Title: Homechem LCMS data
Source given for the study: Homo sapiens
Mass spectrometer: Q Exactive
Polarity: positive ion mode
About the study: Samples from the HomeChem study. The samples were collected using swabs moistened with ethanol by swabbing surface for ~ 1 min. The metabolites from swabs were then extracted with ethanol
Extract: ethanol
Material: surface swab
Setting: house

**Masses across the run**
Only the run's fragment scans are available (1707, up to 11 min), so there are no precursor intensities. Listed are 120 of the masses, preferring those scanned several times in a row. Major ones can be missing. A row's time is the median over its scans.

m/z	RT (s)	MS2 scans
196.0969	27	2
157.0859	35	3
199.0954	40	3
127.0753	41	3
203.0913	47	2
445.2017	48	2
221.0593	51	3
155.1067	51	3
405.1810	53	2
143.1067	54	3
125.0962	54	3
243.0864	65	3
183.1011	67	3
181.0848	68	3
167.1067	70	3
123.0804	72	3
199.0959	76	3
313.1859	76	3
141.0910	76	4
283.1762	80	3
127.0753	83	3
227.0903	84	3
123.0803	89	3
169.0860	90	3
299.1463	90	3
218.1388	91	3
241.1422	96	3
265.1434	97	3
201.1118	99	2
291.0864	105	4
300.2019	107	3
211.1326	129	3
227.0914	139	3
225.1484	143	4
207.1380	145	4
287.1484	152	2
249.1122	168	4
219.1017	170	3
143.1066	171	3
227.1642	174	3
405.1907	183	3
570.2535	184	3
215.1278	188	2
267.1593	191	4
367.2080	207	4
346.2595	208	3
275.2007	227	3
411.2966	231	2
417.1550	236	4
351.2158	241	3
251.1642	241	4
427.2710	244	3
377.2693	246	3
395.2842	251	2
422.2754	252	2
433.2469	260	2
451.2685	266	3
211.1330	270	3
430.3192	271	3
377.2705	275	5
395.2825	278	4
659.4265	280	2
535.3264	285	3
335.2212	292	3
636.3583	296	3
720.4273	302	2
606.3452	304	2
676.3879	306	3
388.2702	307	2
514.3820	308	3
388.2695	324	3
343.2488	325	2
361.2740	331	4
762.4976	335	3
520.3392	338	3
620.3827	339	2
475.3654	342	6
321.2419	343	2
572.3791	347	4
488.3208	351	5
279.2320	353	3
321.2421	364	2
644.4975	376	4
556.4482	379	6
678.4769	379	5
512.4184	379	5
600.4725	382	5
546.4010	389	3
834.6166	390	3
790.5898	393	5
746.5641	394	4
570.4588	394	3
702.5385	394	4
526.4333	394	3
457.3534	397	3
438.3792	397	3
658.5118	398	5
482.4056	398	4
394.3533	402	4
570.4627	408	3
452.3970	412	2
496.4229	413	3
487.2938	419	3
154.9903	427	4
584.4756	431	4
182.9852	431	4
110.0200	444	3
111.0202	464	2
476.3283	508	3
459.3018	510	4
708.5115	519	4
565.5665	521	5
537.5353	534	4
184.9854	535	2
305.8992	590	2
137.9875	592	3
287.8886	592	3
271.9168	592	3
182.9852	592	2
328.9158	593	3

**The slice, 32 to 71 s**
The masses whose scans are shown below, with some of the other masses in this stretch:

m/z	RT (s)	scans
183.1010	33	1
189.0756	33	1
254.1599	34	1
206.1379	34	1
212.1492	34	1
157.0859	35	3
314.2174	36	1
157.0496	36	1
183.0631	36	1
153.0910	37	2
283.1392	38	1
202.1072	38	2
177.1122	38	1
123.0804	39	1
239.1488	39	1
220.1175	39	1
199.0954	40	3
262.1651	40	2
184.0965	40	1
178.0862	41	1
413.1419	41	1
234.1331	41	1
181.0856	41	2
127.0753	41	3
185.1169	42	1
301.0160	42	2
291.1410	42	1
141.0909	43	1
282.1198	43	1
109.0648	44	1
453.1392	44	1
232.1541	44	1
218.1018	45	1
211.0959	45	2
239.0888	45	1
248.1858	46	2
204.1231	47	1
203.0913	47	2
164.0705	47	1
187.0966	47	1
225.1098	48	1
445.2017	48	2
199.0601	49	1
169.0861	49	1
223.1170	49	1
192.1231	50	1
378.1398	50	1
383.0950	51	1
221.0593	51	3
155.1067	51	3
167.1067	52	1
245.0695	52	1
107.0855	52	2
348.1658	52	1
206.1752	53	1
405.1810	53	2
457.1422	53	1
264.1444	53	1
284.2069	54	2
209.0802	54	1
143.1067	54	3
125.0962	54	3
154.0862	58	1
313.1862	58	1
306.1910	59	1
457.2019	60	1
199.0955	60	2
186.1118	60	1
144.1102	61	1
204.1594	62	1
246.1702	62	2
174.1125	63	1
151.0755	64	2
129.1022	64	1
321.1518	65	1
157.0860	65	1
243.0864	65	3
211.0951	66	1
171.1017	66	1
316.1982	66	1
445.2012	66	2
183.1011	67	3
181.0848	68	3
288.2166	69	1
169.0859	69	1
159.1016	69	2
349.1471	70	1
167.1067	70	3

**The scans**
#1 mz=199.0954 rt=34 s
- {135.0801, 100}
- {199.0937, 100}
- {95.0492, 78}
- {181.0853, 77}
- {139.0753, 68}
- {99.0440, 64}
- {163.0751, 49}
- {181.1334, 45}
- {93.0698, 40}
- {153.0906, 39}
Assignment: Precursor loses H2O to 181.0853, 2 H2O to 163.0751, C2H4O2 to 139.0753, CH2O2 + H2O to 135.0801. Low-mass fragments fit 99.0440 C5H7O2+, 95.0492 C6H7O+, 93.0698 C7H9+.

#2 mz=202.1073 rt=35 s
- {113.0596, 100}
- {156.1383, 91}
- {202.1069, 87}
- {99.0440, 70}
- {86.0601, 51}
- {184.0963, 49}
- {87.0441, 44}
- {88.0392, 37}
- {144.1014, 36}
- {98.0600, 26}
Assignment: Likely formula C9H15NO4 ([M+H]+, ion C9H16NO4+).
Chance of each structure for C9H15NO4 [M+H]+: 4-(4-oxopentanoylamino)butanoic acid, CC(=O)CCC(=O)NCCCC(=O)O (15%) | none of these (85%)
Peak assignments: m/z 86.0601 C4H8NO+ | m/z 87.0441 C4H7O2+ | m/z 88.0392 C3H6NO2+ | m/z 98.0600 C5H8NO+ | m/z 99.0440 C5H7O2+ | m/z 113.0596 C6H9O2+ (loss of C3H7NO2) | m/z 144.1014 C7H14NO2+ (loss of C2H2O2) | m/z 184.0963 C9H14NO3+ (loss of H2O) | m/z 202.1069 C9H16NO4+ precursor

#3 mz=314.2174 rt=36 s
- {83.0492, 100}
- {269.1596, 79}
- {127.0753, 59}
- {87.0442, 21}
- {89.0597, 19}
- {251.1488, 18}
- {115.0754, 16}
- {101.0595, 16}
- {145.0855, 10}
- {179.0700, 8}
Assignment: Tentative composition C13H32NO7+.
Peak assignments: m/z 83.0492 C5H7O+ | m/z 87.0442 C4H7O2+ | m/z 89.0597 C4H9O2+ | m/z 101.0595 C5H9O2+ | m/z 115.0754 C6H11O2+ | m/z 127.0753 C7H11O2+ | m/z 145.0855 C7H13O3+ | m/z 251.1488 C11H23O6+ | m/z 269.1596 C11H25O7+ (loss of C2H7N)

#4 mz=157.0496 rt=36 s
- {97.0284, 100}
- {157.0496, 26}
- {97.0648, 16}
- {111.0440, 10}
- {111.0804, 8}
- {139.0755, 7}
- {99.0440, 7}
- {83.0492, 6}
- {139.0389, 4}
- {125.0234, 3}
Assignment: Likely formula C7H8O4 ([M+H]+, ion C7H9O4+).
Peak assignments: m/z 83.0492 C5H7O+ (loss of C2H2O3) | m/z 97.0284 C5H5O2+ (loss of C2H4O2) | m/z 99.0440 C5H7O2+ (loss of C2H2O2) | m/z 111.0440 C6H7O2+ (loss of CH2O2) | m/z 157.0496 C7H9O4+ precursor

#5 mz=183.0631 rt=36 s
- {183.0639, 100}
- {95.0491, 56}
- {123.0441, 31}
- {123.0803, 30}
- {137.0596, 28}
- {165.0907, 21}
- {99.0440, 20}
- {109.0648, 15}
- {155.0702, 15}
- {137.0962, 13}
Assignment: Low-mass fragments fit 123.0803 C8H11O+, 99.0440 C5H7O2+.

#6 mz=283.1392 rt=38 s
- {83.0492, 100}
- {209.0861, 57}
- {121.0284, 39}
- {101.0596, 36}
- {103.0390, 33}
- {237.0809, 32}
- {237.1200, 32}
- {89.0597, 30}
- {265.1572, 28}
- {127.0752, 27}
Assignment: Likely formula C11H22O8 ([M+H]+, ion C11H23O8+). This ion alone may not settle the call.
Peak assignments: m/z 83.0492 C5H7O+ | m/z 89.0597 C4H9O2+ | m/z 101.0596 C5H9O2+ | m/z 103.0390 C4H7O3+ | m/z 121.0284 C7H5O2+ | m/z 127.0752 C7H11O2+

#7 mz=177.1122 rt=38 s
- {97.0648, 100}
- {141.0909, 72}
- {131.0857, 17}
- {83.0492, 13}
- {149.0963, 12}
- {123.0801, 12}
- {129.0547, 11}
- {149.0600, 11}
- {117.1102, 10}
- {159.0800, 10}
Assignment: Likely formula C8H16O4 ([M+H]+, ion C8H17O4+).
Peak assignments: m/z 83.0492 C5H7O+ | m/z 97.0648 C6H9O+ | m/z 123.0801 C8H11O+ (loss of 3 H2O) | m/z 129.0547 C6H9O3+ | m/z 141.0909 C8H13O2+ (loss of 2 H2O)

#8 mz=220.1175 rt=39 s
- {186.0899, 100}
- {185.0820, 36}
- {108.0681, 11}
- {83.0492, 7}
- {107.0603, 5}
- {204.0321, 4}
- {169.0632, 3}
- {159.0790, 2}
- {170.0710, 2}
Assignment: Tentative composition C9H18NO5+. This scan alone may not settle the call.

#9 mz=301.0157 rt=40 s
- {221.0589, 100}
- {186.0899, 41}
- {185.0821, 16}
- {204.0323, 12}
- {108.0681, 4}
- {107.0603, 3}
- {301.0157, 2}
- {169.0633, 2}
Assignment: Formula candidates: C10H10ClN4O3S+ 0.38. Precursor loses SO3 to 221.0589.

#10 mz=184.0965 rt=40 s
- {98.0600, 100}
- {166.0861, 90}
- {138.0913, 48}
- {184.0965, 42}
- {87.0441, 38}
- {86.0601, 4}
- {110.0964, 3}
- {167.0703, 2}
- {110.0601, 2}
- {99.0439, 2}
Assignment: Elutes with scan 2, and together they fit one molecule, C9H15NO4, as [M+H]+ there and [M+H-H2O]+ here. The ion is then C9H14NO3+.
Chance of each structure: 4-(4-oxopentanoylamino)butanoic acid, CC(=O)CCC(=O)NCCCC(=O)O as [M+H-H2O]+ (31%) | 4-(pent-4-ynoylamino)butanoic acid, C#CCCC(=O)NCCCC(=O)O as [M+H]+ (6%) | none of these (63%)
Peak assignments: m/z 87.0441 C4H7O2+ (loss of C5H7NO) | m/z 98.0600 C5H8NO+ (loss of C4H6O2) | m/z 138.0913 C8H12NO+ (loss of CH2O2) | m/z 166.0861 C9H12NO2+ (loss of H2O) | m/z 184.0965 C9H14NO3+ precursor

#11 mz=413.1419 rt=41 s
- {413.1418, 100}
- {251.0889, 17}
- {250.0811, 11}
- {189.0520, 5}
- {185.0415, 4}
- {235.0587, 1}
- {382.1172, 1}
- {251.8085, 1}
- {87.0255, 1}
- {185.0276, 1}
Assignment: [M+Na]+ of C17H26O10; a weak lead is COc1cc(CC(O)CO)cc(OC)c1OC1OC(CO)C(O)C(O)C1O or something close to it.
Peak assignments: m/z 185.0415 C6H10NaO5+ | m/z 189.0520 C9H10NaO3+ | m/z 235.0587 C10H12NaO5+ | m/z 250.0811 C11H15NaO5+• | m/z 251.0889 C11H16NaO5+ | m/z 413.1418 C17H26NaO10+ precursor

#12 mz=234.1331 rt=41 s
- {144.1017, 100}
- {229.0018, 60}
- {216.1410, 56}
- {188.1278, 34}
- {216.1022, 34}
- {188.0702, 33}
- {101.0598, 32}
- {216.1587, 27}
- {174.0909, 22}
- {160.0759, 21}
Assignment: Composition C10H20NO5+; not identified further. This scan alone may not settle the call.

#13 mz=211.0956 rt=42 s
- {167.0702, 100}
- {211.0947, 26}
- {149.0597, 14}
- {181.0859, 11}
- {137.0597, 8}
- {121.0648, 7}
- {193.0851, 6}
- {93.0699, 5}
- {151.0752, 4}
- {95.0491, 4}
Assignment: Tentative composition C11H15O4+. This scan alone may not settle the call.
Peak assignments: m/z 93.0699 C7H9+ | m/z 121.0648 C8H9O+ (loss of C3H6O3) | m/z 137.0597 C8H9O2+ (loss of C3H6O2) | m/z 149.0597 C9H9O2+ (loss of C2H6O2) | m/z 167.0702 C9H11O3+ (loss of C2H4O) | m/z 181.0859 C10H13O3+ (loss of CH2O) | m/z 193.0851 C11H13O3+ (loss of H2O) | m/z 211.0947 C11H15O4+ precursor

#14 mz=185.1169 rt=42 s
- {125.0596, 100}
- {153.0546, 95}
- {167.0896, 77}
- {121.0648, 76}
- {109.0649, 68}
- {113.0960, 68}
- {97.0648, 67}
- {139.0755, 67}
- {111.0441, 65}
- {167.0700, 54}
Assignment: Likely formula C10H16O3 ([M+H]+, ion C10H17O3+). This scan alone may not settle the call.
Peak assignments: m/z 97.0648 C6H9O+ (loss of C4H8O2) | m/z 109.0649 C7H9O+ (loss of C3H8O2) | m/z 111.0441 C6H7O2+ (loss of C4H10O) | m/z 113.0960 C7H13O+ (loss of C3H4O2) | m/z 121.0648 C8H9O+ | m/z 125.0596 C7H9O2+ (loss of C3H8O) | m/z 139.0755 C8H11O2+ (loss of C2H6O)

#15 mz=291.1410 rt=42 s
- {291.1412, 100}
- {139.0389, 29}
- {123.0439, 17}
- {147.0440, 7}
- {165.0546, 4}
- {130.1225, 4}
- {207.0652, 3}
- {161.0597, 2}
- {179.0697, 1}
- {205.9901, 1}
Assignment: Likely formula C11H24O7 ([M+Na]+, ion C11H24NaO7+). This ion alone may not settle the call.
Peak assignments: m/z 123.0439 C7H7O2+ | m/z 139.0389 C7H7O3+ | m/z 291.1412 C11H24NaO7+ precursor

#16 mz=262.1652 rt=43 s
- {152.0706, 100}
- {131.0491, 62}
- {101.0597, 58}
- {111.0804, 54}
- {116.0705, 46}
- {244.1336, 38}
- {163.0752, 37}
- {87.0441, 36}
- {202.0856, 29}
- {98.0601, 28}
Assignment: Tentative composition C12H24NO5+. This scan alone may not settle the call.
Peak assignments: m/z 87.0441 C4H7O2+ | m/z 98.0601 C5H8NO+ | m/z 101.0597 C5H9O2+ | m/z 111.0804 C7H11O+ | m/z 116.0705 C5H10NO2+ | m/z 131.0491 C9H7O+ | m/z 163.0752 C10H11O2+

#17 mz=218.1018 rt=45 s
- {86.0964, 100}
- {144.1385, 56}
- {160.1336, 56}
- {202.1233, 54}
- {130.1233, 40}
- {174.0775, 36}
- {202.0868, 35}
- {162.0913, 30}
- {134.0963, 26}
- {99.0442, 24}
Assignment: Tentative composition C9H16NO5+. This scan alone may not settle the call. Much of the strong signal is not assigned to this ion.

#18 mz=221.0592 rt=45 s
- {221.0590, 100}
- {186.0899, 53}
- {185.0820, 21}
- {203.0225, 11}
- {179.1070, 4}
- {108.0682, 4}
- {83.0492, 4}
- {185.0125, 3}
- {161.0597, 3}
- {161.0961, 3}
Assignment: Likely formula C10H9ClN4 ([M+H]+, ion C10H10ClN4+). This scan alone may not settle the call.
Peak assignments: m/z 185.0820 C10H9N4+ (loss of HCl) | m/z 186.0899 C10H10N4+• | m/z 221.0590 C10H10ClN4+ precursor

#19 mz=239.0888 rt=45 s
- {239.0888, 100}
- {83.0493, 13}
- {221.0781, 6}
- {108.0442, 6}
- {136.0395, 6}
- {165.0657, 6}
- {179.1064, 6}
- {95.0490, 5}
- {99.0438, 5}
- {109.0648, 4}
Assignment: Precursor loses H2O to 221.0781. Low-mass fragments fit 109.0648 C7H9O+, 108.0442 C6H6NO+, 95.0490 C6H7O+, 83.0493 C5H7O+.

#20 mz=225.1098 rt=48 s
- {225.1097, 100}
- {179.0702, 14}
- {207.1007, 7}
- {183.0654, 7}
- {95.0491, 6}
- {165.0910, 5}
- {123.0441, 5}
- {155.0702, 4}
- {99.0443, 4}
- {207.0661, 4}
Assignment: Tentative composition C10H18NaO4+. This scan alone may not settle the call.
Peak assignments: m/z 95.0491 C6H7O+ | m/z 99.0443 C5H7O2+ | m/z 123.0441 C7H7O2+ | m/z 155.0702 C8H11O3+ | m/z 165.0910 C10H13O2+ | m/z 225.1097 C10H18NaO4+ precursor

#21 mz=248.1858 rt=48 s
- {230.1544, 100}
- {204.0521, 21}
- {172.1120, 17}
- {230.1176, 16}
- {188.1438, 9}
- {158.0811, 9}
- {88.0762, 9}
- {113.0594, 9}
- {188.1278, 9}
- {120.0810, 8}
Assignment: Tentative composition C12H26NO4+. This scan alone may not settle the call.

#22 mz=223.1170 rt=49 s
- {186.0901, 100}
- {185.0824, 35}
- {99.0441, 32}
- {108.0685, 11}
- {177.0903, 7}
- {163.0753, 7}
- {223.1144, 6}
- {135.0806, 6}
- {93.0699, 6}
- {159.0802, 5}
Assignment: Low-mass fragments fit 135.0806 C9H11O+, 93.0699 C7H9+.

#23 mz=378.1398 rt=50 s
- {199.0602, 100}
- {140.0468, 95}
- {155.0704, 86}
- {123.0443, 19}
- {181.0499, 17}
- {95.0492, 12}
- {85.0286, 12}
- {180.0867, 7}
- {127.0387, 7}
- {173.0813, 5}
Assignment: [M+NH4]+ of C15H20O10: Glucosyringic acid, COc1cc(C(=O)O)cc(OC)c1OC1OC(CO)C(O)C(O)C1O, or an isomer much like it. Class: Tannins.
Chance of each structure for C15H20O10 [M+NH4]+: Glucosyringic acid, COc1cc(C(=O)O)cc(OC)c1OC1OC(CO)C(O)C(O)C1O (40%) | Benzoic acid + 1O, 2MeO, O-Hex, COc1cc(C(=O)OC2OC(CO)C(O)C(O)C2O)cc(OC)c1O (12%) | none of these (48%)
Peak assignments: m/z 85.0286 C4H5O2+ | m/z 95.0492 C6H7O+ | m/z 123.0443 C7H7O2+ | m/z 127.0387 C6H7O3+ | m/z 140.0468 C7H8O3+• | m/z 155.0704 C8H11O3+ | m/z 173.0813 C8H13O4+ | m/z 180.0867 C6H14NO5+ | m/z 181.0499 C9H9O4+ | m/z 199.0602 C9H11O5+

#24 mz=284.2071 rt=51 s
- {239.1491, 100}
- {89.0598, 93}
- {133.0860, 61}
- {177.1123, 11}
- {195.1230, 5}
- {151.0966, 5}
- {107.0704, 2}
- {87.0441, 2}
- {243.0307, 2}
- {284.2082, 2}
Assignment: [M+NH4]+ of C12H26O6; best candidate, uncertain: 3,6,9,12,15-Pentaoxaheptadecan-1-ol, CCOCCOCCOCCOCCOCCO. Class: Organooxygen compounds.
Chance of each structure for C12H26O6 [M+NH4]+: 3,6,9,12,15-Pentaoxaheptadecan-1-ol, CCOCCOCCOCCOCCOCCO (55%) | none of these (45%)
Peak assignments: m/z 89.0598 C4H9O2+ | m/z 133.0860 C6H13O3+ | m/z 151.0966 C6H15O4+ | m/z 195.1230 C8H19O5+ (loss of C4H11NO) | m/z 239.1491 C10H23O6+ (loss of C2H7N) | m/z 284.2082 C12H30NO6+ precursor

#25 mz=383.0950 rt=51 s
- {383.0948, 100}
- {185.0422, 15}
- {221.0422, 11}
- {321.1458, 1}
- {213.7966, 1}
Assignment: Comes out with scan 23, and the two masses fit one molecule, C15H20O10, as [M+NH4]+ there and [M+Na]+ here. That would make the ion C15H20NaO10+.
Chance of each structure for C15H20O10 [M+Na]+: Glucosyringic acid, COc1cc(C(=O)O)cc(OC)c1OC1OC(CO)C(O)C(O)C1O (8%) | Benzoic acid + 1O, 2MeO, O-Hex, COc1cc(C(=O)OC2OC(CO)C(O)C(O)C2O)cc(OC)c1O (7%) | COc1cc(C(=O)OC2OC(CO)C(O)C(O)C2O)cc(O)c1OC (7%) | COc1cc(C(=O)O)c(OC)cc1OC1OC(CO)C(O)C(O)C1O (in silico) (7%) | none of these (71%)
Peak assignments: m/z 185.0422 C6H10NaO5+ | m/z 221.0422 C9H10NaO5+ | m/z 383.0948 C15H20NaO10+ precursor

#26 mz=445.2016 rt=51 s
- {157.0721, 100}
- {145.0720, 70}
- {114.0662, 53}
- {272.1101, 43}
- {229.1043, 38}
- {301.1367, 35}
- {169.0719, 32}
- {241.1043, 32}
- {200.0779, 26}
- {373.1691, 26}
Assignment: Formula candidates: C21H29N6O3S+ 0.25. Low-mass fragments fit 169.0719 C6H9N4O2+, 114.0662 C4H8N3O+.

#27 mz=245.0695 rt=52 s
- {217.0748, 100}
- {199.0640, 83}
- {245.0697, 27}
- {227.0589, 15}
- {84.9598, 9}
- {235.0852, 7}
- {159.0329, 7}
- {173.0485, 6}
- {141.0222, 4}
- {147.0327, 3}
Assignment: Reads as metal adduct ion.

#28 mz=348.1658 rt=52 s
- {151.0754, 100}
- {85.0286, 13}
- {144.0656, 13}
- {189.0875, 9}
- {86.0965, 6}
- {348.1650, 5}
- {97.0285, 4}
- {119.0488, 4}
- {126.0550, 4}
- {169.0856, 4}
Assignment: Tentative composition C15H26NO8+.
Peak assignments: m/z 85.0286 C4H5O2+ | m/z 97.0285 C5H5O2+ | m/z 151.0754 C9H11O2+ | m/z 348.1650 C15H26NO8+ precursor

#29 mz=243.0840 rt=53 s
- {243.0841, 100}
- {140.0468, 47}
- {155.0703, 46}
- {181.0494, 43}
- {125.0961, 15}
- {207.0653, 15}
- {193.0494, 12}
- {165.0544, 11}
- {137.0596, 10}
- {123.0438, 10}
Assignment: Tentative composition C9H16NaO6+. This ion alone may not settle the call.
Peak assignments: m/z 123.0438 C7H7O2+ | m/z 125.0961 C8H13O+ | m/z 137.0596 C8H9O2+ | m/z 140.0468 C7H8O3+• | m/z 155.0703 C8H11O3+ | m/z 165.0544 C9H9O3+ | m/z 243.0841 C9H16NaO6+ precursor

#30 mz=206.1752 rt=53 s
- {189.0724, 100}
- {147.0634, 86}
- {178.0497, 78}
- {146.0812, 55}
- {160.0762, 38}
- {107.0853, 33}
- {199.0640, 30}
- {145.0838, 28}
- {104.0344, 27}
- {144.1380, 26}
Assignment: Tentative composition C10H24NO3+. This scan alone may not settle the call.

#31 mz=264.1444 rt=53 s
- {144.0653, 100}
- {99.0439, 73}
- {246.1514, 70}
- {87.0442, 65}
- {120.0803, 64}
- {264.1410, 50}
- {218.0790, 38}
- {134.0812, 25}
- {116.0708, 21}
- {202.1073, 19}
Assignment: Likely formula C11H21NO6 ([M+H]+, ion C11H22NO6+).
Chance of each structure for C11H21NO6 [M+H]+: CC(C)(CO)C(O)C(=O)NCCC(=O)OCCO (in silico) (17%) | none of these (83%)
Peak assignments: m/z 87.0442 C4H7O2+ | m/z 99.0439 C5H7O2+ | m/z 116.0708 C5H10NO2+ | m/z 120.0803 C8H10N+ | m/z 134.0812 C5H12NO3+ | m/z 144.0653 C6H10NO3+ | m/z 202.1073 C9H16NO4+ (loss of C2H6O2)

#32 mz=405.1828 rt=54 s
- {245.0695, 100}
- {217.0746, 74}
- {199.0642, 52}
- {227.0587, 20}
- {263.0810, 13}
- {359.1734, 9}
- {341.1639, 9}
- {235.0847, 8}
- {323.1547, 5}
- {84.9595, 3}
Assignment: Formula candidates: C21H26FN2O5+ 0.11.

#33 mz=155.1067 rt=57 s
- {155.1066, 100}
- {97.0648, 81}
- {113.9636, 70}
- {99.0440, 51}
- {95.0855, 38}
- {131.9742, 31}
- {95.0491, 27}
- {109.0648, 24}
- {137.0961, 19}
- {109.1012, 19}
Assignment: Likely formula C9H14O2 ([M+H]+, ion C9H15O2+).
Peak assignments: m/z 95.0491 C6H7O+ (loss of C3H8O) | m/z 95.0855 C7H11+ (loss of C2H4O2) | m/z 97.0648 C6H9O+ (loss of C3H6O) | m/z 99.0440 C5H7O2+ (loss of C4H8) | m/z 109.0648 C7H9O+ (loss of C2H6O) | m/z 109.1012 C8H13+ (loss of CH2O2) | m/z 137.0961 C9H13O+ (loss of H2O) | m/z 155.1066 C9H15O2+ precursor

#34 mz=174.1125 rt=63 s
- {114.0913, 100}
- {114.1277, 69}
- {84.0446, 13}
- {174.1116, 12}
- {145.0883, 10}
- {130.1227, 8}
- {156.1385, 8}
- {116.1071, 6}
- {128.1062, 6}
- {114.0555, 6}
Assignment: Likely formula C8H15NO3 ([M+H]+, ion C8H16NO3+).
Chance of each structure for C8H15NO3 [M+H]+: CC(=O)CC(C)NC(C)C(=O)O (7%) | 6-Acetamidohexanoic acid, CC(=O)NCCCCCC(=O)O (4%) | none of these (89%)
Peak assignments: m/z 84.0446 C4H6NO+ (loss of C4H10O2) | m/z 114.0555 C5H8NO2+ (loss of C3H8O) | m/z 114.0913 C6H12NO+ (loss of C2H4O2) | m/z 116.1071 C6H14NO+ (loss of C2H2O2) | m/z 128.1062 C7H14NO+ (loss of CH2O2) | m/z 130.1227 C7H16NO+ (loss of CO2) | m/z 174.1116 C8H16NO3+ precursor

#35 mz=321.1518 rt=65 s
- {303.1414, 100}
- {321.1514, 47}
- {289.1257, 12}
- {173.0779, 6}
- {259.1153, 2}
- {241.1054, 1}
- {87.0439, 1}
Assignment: Tentative composition C12H26NaO8+. This ion alone may not settle the call.
Peak assignments: m/z 173.0779 C6H14NaO4+ | m/z 289.1257 C11H22NaO7+ (loss of CH4O) | m/z 303.1414 C12H24NaO7+ (loss of H2O) | m/z 321.1514 C12H26NaO8+ precursor

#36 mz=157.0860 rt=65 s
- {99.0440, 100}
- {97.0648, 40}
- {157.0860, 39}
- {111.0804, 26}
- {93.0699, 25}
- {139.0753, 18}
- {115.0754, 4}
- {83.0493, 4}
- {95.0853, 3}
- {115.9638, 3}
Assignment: Composition C8H13O3+; not identified further. This scan alone may not settle the call.
Peak assignments: m/z 83.0493 C5H7O+ (loss of C3H6O2) | m/z 93.0699 C7H9+ (loss of CH2O2 + H2O) | m/z 97.0648 C6H9O+ (loss of C2H4O2) | m/z 99.0440 C5H7O2+ (loss of C3H6O) | m/z 111.0804 C7H11O+ (loss of CH2O2) | m/z 115.0754 C6H11O2+ (loss of C2H2O) | m/z 139.0753 C8H11O2+ (loss of H2O) | m/z 157.0860 C8H13O3+ precursor

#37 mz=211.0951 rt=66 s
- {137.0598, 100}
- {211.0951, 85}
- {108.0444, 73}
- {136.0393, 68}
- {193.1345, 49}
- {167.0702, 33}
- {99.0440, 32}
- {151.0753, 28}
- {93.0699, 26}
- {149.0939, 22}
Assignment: Tentative composition C9H16NaO4+. Possibly formed in the source.
Peak assignments: m/z 93.0699 C7H9+ | m/z 99.0440 C5H7O2+ | m/z 137.0598 C8H9O2+ | m/z 149.0939 C8H14NaO+ (loss of CH2O3) | m/z 151.0753 C9H11O2+ | m/z 211.0951 C9H16NaO4+ precursor

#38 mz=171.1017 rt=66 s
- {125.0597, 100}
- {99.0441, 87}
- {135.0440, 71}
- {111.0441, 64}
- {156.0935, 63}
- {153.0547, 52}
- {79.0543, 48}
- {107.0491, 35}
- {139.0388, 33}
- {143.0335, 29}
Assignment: Likely formula C9H14O3 ([M+H]+, ion C9H15O3+). This scan alone may not settle the call.
Chance of each structure for C9H14O3 [M+H]+: 4-hydroxybut-2-enyl 2-methylbut-2-enoate, CC=C(C)C(=O)OCC=CCO (14%) | 4-hydroxybut-2-enyl 3-methylbut-2-enoate, CC(C)=CC(=O)OCC=CCO (6%) | 2-(Diethoxymethyl)furan, CCOC(OCC)c1ccco1 (4%) | none of these (76%)
Peak assignments: m/z 79.0543 C6H7+ (loss of C3H8O3) | m/z 99.0441 C5H7O2+ (loss of C4H8O) | m/z 107.0491 C7H7O+ | m/z 111.0441 C6H7O2+ (loss of C3H8O) | m/z 125.0597 C7H9O2+ (loss of C2H6O)

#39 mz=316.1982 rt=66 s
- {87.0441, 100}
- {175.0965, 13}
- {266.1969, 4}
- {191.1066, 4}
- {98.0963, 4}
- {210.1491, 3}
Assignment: Tentative composition C12H30NO8+.
Peak assignments: m/z 87.0441 C4H7O2+

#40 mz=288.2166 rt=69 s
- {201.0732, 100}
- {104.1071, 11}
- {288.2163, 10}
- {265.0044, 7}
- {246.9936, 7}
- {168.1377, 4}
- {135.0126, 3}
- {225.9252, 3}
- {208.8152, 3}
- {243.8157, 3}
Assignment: Composition C15H30NO4+; not identified further. This scan alone may not settle the call. Much of the strong signal is not assigned to this ion.

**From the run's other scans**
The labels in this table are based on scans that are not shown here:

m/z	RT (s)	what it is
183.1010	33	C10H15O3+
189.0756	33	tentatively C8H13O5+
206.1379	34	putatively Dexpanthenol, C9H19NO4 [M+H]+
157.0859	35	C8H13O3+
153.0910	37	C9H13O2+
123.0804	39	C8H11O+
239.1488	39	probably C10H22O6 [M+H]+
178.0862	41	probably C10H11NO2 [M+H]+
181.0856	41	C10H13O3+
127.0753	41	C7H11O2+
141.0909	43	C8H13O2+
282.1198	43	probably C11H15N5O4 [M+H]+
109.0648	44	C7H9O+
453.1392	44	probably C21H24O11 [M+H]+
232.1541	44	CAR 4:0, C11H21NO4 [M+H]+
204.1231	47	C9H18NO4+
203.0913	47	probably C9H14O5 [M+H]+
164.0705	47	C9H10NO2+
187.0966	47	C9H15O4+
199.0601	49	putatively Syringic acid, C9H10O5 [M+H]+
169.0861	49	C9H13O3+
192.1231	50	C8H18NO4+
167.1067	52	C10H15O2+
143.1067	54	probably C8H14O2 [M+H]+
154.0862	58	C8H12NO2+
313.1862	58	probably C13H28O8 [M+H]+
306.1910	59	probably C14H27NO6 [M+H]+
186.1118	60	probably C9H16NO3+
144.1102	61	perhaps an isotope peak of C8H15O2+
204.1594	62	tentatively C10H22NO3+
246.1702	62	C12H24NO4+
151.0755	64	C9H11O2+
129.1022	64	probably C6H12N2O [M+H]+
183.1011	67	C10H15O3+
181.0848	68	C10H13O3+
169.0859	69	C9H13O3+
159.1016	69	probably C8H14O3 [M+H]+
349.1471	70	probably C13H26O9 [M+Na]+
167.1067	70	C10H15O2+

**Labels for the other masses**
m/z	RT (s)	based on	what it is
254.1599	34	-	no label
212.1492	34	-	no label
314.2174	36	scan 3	tentatively C13H32NO7+
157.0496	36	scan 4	probably C7H8O4 [M+H]+
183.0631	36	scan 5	no label
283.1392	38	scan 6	probably C11H22O8 [M+H]+
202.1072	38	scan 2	probably C9H15NO4 [M+H]+
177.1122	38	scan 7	probably C8H16O4 [M+H]+
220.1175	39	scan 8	tentatively C9H18NO5+
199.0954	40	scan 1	no label
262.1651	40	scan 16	tentatively C12H24NO5+
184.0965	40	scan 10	C9H14NO3+
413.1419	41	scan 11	tentatively COc1cc(CC(O)CO)cc(OC)c1OC1OC(CO)C(O)C(O)C1O or an isomer, C17H26O10 [M+Na]+
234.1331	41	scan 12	probably C10H20NO5+
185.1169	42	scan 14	probably C10H16O3 [M+H]+
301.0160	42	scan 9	no label
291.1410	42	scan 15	probably C11H24O7 [M+Na]+
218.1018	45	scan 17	tentatively C9H16NO5+ (the spectrum may be mixed)
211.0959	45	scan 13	tentatively C11H15O4+
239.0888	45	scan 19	no label
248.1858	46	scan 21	tentatively C12H26NO4+
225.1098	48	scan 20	tentatively C10H18NaO4+
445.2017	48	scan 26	no label
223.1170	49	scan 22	no label
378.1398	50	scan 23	Glucosyringic acid or an isomer, C15H20O10 [M+NH4]+
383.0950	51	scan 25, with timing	probably [M+Na]+ of the molecule that gives 378.1398 (Glucosyringic acid or an isomer)
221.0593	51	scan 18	probably C10H9ClN4 [M+H]+
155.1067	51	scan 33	probably C9H14O2 [M+H]+
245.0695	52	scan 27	probably a metal adduct ion
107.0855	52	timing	probably [M+H-2H2O]+ of the molecule that gives 143.1067 (C8H14O2)
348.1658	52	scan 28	tentatively C15H26NO8+
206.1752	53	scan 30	tentatively C10H24NO3+
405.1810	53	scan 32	no label
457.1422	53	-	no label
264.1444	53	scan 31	probably C11H21NO6 [M+H]+
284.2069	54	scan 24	tentatively 3,6,9,12,15-Pentaoxaheptadecan-1-ol, C12H26O6 [M+NH4]+, usually a lab contaminant
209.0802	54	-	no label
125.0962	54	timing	probably [M+H-H2O]+ of the molecule that gives 143.1067 (C8H14O2)
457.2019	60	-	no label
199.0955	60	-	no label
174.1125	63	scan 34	probably C8H15NO3 [M+H]+
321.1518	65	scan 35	tentatively C12H26NaO8+
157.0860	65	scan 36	probably C8H13O3+
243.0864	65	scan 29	tentatively C9H16NaO6+
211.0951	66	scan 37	tentatively C9H16NaO4+
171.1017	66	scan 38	probably C9H14O3 [M+H]+
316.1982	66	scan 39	tentatively C12H30NO8+
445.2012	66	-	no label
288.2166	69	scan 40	probably C15H30NO4+ (the spectrum may be mixed)

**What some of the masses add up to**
- At 50 s, 2 masses probably come from one molecule, Glucosyringic acid or an isomer (C15H20O10): 378.1398 [M+NH4]+ and 383.0950 [M+Na]+.
- At 54 s, 3 masses probably come from one molecule, C8H14O2: 143.1067 [M+H]+, 125.0962 [M+H-H2O]+ and 107.0855 [M+H-2H2O]+.